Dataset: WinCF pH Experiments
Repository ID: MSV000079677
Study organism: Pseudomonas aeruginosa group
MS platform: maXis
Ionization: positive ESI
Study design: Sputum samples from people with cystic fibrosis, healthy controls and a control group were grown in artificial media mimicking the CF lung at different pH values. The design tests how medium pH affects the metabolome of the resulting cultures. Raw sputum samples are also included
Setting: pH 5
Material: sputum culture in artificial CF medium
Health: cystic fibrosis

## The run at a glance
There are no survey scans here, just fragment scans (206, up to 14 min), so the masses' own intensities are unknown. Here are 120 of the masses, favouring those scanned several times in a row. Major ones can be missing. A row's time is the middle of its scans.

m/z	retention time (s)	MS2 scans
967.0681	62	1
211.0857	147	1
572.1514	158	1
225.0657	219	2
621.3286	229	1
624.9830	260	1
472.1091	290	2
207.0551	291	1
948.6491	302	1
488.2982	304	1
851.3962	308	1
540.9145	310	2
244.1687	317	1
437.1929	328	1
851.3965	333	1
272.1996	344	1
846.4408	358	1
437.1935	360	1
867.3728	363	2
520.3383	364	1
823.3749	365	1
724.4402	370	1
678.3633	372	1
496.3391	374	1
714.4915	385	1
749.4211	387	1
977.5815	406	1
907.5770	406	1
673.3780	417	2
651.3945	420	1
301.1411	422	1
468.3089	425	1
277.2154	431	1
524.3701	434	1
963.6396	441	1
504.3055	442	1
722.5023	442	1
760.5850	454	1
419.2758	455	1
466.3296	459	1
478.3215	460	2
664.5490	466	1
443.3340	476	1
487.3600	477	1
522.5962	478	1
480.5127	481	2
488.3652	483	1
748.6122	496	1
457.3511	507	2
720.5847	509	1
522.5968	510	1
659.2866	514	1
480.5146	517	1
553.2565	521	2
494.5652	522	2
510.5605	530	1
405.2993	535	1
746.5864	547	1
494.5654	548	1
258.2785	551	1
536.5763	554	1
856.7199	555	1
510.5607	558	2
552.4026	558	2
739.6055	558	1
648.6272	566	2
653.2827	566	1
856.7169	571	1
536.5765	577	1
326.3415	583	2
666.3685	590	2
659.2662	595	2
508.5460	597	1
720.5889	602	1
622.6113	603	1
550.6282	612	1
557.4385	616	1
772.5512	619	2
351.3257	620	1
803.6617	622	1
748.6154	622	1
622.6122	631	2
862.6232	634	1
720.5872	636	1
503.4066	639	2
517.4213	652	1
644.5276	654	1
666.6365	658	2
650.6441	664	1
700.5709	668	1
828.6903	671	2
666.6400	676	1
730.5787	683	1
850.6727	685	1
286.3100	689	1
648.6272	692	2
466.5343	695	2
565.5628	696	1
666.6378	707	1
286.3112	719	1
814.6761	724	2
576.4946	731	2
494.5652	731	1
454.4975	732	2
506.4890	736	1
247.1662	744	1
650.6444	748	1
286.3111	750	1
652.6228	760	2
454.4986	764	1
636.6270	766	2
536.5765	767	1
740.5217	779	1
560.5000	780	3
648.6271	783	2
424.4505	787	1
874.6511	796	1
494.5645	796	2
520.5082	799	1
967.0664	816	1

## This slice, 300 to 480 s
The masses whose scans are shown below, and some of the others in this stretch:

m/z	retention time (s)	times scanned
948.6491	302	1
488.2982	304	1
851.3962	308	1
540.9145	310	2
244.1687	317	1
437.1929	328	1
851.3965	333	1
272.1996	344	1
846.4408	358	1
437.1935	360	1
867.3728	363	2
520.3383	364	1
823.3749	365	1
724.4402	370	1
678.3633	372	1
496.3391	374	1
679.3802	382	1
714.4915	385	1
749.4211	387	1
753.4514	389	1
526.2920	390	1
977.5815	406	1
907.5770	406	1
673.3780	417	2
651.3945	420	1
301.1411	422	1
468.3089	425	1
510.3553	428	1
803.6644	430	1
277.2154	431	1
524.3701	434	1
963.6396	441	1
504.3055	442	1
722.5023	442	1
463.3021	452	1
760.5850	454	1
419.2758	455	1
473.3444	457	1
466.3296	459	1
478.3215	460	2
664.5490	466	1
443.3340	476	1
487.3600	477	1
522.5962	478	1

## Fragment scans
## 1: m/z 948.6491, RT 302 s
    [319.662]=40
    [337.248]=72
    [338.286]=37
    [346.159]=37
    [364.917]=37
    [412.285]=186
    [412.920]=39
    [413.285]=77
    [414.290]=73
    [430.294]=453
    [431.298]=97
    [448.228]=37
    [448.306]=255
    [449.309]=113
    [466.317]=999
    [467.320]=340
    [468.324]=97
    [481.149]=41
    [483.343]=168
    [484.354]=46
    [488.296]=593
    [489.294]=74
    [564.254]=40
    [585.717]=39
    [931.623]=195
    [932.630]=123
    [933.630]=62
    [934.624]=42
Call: The ion is C52H90N3O12+. Another ion of the same compound would help confirm this. Confidence 0.91.
Peak formulas, by exact mass:
932.630 = C52H88N2O12+•
931.623 = C52H87N2O12+ loss of NH3
489.294 = C27H41N2O6+
483.343 = C26H47N2O6+
481.149 = C26H25O9+
466.317 = C26H44NO6+
448.306 = C26H42NO5+
430.294 = C26H40NO4+
414.290 = C28H36N3+
412.285 = C26H38NO3+
337.248 = C19H33N2O3+

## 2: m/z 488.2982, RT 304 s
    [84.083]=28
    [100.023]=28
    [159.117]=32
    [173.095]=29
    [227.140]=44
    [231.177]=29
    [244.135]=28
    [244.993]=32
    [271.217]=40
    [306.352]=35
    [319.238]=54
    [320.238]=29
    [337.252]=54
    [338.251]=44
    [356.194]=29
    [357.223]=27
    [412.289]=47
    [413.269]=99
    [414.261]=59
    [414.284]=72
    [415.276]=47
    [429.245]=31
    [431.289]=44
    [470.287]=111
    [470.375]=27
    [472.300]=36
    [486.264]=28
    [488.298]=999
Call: Tentatively glycocholic acid, CC(CCC(=O)NCC(=O)O)C1CCC2C3C(O)CC4CC(O)CCC4(C)C3CC(O)C12C or a related isomer (C26H43NO6, [M+Na]+).

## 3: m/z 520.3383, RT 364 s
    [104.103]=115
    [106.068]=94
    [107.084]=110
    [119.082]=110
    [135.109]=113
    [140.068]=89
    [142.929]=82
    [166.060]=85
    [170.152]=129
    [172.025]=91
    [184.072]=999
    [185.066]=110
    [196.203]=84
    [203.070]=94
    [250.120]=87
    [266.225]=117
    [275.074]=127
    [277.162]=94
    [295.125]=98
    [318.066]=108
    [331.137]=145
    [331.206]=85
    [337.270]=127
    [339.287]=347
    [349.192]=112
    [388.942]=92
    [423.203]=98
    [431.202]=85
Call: Ion formula probably C26H51NO7P+. Confidence 0.83. Likely class: Glycerophospholipids.
Peak formulas, by exact mass:
339.287 = C21H39O3+
250.120 = C10H21NO4P+
203.070 = C12H11O3+
184.072 = C5H15NO4P+

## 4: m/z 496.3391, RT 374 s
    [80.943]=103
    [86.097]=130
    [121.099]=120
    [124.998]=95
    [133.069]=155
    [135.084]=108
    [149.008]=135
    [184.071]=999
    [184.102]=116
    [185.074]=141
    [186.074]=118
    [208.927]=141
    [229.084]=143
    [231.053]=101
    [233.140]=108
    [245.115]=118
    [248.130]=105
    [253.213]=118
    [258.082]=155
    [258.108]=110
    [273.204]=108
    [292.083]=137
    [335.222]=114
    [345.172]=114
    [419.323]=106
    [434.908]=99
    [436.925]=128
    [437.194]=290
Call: The ion is C24H51NO7P+. A better scan would help confirm this.

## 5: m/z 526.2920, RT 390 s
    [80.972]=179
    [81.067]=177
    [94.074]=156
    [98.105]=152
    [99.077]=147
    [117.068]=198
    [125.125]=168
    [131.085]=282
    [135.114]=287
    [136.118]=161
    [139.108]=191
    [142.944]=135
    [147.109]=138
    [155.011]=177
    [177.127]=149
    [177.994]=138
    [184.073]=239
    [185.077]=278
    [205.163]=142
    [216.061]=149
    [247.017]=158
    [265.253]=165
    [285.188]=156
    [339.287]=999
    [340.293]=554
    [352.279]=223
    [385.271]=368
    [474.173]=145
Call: The ion is best explained as C27H45NO7P+.
Peak formulas, by exact mass:
339.287 = C21H39O3+
265.253 = C18H33O+
184.073 = C5H15NO4P+
177.127 = C12H17O+
155.011 = C3H8O5P+
131.085 = C10H11+

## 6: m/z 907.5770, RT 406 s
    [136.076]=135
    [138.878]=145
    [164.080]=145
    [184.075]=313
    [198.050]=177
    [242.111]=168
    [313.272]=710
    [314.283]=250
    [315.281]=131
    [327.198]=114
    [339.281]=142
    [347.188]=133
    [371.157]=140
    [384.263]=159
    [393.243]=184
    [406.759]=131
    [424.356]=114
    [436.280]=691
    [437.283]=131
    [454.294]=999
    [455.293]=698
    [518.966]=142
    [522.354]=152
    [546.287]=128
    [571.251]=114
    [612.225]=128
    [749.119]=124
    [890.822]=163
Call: Ion formula probably C42H89N2O14P2+. Confidence 0.58.
Peak formulas, by exact mass:
522.354 = C26H53NO7P+
436.280 = C21H43NO6P+
314.283 = C22H36N+
313.272 = C19H37O3+
184.075 = C12H10NO+
136.076 = C8H10NO+

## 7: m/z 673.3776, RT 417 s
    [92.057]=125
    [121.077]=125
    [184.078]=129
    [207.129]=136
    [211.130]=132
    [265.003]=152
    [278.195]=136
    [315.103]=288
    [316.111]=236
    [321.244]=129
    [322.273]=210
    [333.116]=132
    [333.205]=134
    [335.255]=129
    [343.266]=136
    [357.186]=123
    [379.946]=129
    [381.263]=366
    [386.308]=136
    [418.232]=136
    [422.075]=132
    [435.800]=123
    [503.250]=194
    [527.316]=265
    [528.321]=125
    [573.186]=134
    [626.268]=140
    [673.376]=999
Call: Ion formula probably C32H58NaO13+. Confidence 0.77.
Chance of each structure for C32H58O13 [M+Na]+:
Rha-Rha-C10-C10, CCCCCCCC(CC(=O)O)OC(=O)CC(CCCCCCC)OC1OC(C)C(O)C(O)C1OC1OC(C)C(O)C(O)C1O, p=0.38
CCCCCC(C)C(CC(=O)O)OC(=O)CC(OC1OC(C)C(O)C(O)C1OC1OC(C)C(O)C(O)C1O)C(C)CCCCC, p=0.09
CCCCCCCC(CC(=O)O)OC(=O)CC(CCCCCCC)OC1OC(C)C(O)C(OC2OC(C)C(O)C(O)C2O)C1O, p=0.07
not listed, p=0.46
Peak formulas, by exact mass:
673.376 = precursor
527.316 = C26H48NaO9+
503.250 = C24H39O11+
381.263 = C22H37O5+
335.255 = C19H36NaO3+
321.244 = C20H33O3+
211.130 = C10H20NaO3+

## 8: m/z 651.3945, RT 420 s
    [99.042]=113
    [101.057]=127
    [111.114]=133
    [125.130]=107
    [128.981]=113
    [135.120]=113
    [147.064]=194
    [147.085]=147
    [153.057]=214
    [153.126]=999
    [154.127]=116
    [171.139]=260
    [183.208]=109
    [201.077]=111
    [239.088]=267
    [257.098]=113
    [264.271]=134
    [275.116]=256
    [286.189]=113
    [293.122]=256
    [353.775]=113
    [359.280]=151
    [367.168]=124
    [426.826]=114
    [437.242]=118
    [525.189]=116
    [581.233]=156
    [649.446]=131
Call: Ion formula probably C32H59O13+. A better scan would help confirm this.

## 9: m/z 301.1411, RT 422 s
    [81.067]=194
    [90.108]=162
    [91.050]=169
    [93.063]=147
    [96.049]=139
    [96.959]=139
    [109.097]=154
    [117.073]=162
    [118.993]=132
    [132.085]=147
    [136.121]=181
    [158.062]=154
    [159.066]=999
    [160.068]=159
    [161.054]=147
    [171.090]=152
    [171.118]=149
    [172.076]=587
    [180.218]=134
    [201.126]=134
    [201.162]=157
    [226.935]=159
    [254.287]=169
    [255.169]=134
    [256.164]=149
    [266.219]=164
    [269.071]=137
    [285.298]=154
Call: No formula scored well. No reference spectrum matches.

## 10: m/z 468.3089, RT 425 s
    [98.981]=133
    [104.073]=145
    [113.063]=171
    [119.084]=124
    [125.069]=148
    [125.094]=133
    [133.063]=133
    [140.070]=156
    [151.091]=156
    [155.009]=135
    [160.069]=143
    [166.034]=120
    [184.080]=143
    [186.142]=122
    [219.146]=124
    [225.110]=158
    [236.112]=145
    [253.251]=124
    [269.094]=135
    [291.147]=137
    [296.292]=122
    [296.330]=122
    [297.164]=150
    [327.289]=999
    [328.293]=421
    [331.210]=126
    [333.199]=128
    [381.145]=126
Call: [M+H]+ of LPE 17:0, C22H46NO7P (rule-based lipid annotation). Branching and the place of the chain on the backbone are not determined.
Peak formulas, by exact mass:
327.289 = C20H39O3+
296.330 = C20H42N+
253.251 = C17H33O+
140.070 = C7H10NO2+
119.084 = C9H11+

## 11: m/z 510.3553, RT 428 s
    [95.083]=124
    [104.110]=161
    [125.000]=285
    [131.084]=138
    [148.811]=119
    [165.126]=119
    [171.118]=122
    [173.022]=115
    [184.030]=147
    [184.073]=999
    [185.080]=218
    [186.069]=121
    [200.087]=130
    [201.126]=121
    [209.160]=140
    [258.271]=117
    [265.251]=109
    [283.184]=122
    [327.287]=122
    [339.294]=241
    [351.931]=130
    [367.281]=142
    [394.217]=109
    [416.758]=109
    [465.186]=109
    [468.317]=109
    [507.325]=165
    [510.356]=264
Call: Ion formula probably C25H53NO7P+.

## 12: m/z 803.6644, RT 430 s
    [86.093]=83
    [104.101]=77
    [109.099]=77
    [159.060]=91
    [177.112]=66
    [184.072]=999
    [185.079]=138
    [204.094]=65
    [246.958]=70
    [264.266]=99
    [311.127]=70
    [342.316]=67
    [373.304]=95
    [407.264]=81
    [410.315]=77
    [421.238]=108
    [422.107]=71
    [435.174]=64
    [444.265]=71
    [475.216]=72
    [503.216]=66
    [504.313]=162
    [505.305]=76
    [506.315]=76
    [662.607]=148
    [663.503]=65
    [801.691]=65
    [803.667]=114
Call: Ion formula probably C45H92N2O7P+.
Peak formulas, by exact mass:
803.667 = precursor
663.503 = C35H72N2O7P+
662.607 = C42H80NO4+
407.264 = C19H40N2O5P+
342.316 = C24H40N+
185.079 = C9H13O4+
184.072 = C5H15NO4P+

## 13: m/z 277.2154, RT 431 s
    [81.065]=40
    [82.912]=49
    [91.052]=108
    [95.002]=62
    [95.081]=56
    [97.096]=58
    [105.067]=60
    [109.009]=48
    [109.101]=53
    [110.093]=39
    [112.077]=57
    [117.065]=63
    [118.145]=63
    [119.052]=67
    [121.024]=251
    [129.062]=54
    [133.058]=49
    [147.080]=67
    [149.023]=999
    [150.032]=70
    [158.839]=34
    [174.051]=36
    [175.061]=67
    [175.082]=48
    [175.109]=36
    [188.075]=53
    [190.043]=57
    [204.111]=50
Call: Ion formula probably C18H29O2+. A better scan would help confirm this. Some main peaks are unassigned, so the spectrum may be mixed.

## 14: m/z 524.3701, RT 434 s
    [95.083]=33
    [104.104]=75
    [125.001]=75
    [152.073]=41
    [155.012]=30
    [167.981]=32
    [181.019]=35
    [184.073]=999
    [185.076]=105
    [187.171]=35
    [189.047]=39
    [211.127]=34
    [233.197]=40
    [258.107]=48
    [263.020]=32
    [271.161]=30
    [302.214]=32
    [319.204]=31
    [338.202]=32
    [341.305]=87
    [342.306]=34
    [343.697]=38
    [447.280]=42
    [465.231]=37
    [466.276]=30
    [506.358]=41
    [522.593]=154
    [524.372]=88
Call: The ion is C26H55NO7P+. Confidence 1.00. Likely class: Glycerophospholipids.
Peak formulas, by exact mass:
524.372 = precursor
506.358 = C26H53NO6P+ loss of H2O
341.305 = C21H41O3+
184.073 = C5H15NO4P+
125.001 = C2H6O4P+

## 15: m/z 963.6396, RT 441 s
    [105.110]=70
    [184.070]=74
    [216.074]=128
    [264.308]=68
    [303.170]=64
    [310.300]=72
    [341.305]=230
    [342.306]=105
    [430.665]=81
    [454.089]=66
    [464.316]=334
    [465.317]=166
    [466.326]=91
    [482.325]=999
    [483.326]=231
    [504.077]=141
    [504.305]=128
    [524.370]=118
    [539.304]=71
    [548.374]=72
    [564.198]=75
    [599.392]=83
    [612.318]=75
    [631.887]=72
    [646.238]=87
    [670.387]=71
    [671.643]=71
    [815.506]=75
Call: The ion is C46H97N2O14P2+. A better scan would help confirm this. Confidence 0.93.
Peak formulas, by exact mass:
464.316 = C30H42NO3+
341.305 = C21H41O3+

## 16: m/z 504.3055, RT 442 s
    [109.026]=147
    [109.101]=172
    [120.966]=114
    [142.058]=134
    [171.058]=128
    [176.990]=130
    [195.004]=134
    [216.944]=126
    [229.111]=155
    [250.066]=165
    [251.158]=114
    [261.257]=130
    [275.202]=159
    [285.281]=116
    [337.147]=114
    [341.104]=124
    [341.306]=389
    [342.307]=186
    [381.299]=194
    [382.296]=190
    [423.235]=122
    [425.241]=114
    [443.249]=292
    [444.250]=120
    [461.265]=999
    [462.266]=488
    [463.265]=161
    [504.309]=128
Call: Probably LPE 18:0, C23H48NO7P, as [M+Na]+. Confidence 0.82.
Peak formulas, by exact mass:
504.309 = precursor
461.265 = C21H43NaO7P+ loss of C2H5N
382.296 = C22H40NO4+
381.299 = C21H42NaO4+
341.306 = C21H41O3+
195.004 = C3H9NaO6P+
109.101 = C8H13+
109.026 = C4H6NaO2+

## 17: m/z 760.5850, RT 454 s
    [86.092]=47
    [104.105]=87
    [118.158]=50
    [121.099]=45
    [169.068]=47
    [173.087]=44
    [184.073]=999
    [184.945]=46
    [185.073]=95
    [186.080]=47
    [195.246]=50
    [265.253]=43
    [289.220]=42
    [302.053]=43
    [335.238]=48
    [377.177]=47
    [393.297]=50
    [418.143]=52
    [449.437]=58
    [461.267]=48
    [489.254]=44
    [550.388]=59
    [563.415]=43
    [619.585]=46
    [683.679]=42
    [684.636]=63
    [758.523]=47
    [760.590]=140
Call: Level 3: PC 34:1 | C42H82NO8P | [M+H]+. Sum composition; the individual chains are not resolved.
Peak formulas, by exact mass:
760.590 = precursor
550.388 = C28H57NO7P+
461.267 = C23H42O7P+
449.437 = C30H57O2+
393.297 = C24H41O4+
335.238 = C24H31O+
265.253 = C18H33O+
184.073 = C5H15NO4P+

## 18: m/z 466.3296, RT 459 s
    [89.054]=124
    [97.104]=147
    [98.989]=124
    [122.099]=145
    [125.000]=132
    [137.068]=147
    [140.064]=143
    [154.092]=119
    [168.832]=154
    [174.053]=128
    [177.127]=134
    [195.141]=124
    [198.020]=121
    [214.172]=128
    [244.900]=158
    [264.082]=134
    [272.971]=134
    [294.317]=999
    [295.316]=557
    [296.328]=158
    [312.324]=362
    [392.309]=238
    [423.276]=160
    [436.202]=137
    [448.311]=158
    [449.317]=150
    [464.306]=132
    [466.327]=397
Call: Ion formula probably C23H49NO6P+.

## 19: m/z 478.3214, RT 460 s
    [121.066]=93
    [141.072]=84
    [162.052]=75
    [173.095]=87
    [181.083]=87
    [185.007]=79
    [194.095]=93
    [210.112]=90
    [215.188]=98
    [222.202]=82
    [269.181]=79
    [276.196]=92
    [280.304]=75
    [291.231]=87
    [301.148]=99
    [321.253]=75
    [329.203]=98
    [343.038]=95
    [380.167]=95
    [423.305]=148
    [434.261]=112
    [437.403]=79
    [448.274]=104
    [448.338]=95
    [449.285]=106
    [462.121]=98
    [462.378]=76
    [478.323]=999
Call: Ion formula probably C33H40N3+. A better scan would help confirm this.

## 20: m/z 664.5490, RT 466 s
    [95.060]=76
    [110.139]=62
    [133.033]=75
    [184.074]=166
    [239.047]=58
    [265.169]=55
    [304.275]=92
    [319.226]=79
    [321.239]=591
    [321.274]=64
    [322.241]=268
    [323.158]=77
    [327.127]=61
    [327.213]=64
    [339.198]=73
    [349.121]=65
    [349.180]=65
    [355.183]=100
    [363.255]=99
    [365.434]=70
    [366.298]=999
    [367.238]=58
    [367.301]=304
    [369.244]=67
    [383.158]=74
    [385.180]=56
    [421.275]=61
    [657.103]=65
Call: Ion formula probably C40H74NO6+. A better scan would help confirm this. Confidence 0.79.
Peak formulas, by exact mass:
366.298 = C22H40NO3+
319.226 = C20H31O3+

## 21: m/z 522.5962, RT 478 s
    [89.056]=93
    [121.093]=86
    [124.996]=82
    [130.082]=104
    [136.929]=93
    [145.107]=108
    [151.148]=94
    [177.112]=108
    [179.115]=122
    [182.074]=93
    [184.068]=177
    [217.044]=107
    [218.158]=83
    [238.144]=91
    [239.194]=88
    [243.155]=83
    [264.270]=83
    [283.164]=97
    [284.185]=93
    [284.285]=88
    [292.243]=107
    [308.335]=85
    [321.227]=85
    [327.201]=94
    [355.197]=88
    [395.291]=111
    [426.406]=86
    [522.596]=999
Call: Ion formula probably C36H76N+. A better scan would help confirm this.

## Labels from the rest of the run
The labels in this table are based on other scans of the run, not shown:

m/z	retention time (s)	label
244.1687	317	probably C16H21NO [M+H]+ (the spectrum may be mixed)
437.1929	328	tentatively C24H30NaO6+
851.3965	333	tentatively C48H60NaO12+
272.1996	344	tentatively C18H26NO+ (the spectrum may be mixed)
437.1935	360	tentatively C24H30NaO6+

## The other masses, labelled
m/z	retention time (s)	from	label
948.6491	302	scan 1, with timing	probably [2M+NH4]+ of the molecule that gives 488.2982 (tentatively glycocholic acid or an isomer)
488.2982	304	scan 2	tentatively glycocholic acid or an isomer, C26H43NO6 [M+Na]+
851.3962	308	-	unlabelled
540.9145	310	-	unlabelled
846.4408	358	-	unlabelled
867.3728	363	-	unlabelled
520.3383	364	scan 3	tentatively C26H51NO7P+
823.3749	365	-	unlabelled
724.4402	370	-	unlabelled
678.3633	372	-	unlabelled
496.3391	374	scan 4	probably C24H51NO7P+
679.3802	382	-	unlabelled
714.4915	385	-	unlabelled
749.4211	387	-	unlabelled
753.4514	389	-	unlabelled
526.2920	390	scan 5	C27H45NO7P+
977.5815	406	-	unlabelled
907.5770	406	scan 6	tentatively C42H89N2O14P2+
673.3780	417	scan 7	tentatively C32H58NaO13+
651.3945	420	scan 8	tentatively C32H59O13+
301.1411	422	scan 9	unlabelled
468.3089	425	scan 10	LPE 17:0, C22H46NO7P [M+H]+
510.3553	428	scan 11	tentatively C25H53NO7P+
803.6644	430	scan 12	tentatively C45H92N2O7P+
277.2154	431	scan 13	tentatively C18H29O2+ (the spectrum may be mixed)
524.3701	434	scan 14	C26H55NO7P+
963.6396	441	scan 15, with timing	probably [2M+H]+ of the molecule that gives 504.3055 (likely LPE 18:0)
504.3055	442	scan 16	likely LPE 18:0, C23H48NO7P [M+Na]+
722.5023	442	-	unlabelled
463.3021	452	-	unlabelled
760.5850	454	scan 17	PC 34:1, C42H82NO8P [M+H]+
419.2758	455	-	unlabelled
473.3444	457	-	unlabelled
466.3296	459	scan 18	tentatively C23H49NO6P+
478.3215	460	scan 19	tentatively C33H40N3+
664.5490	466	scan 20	tentatively C40H74NO6+
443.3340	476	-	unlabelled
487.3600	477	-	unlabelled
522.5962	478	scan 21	tentatively C36H76N+

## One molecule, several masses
- At 304 s, 2 masses probably come from one molecule, tentatively glycocholic acid or an isomer (C26H43NO6): 488.2982 [M+Na]+ and 948.6491 [2M+NH4]+.
- At 442 s, 2 masses probably come from one molecule, likely LPE 18:0 (C23H48NO7P): 504.3055 [M+Na]+ and 963.6396 [2M+H]+.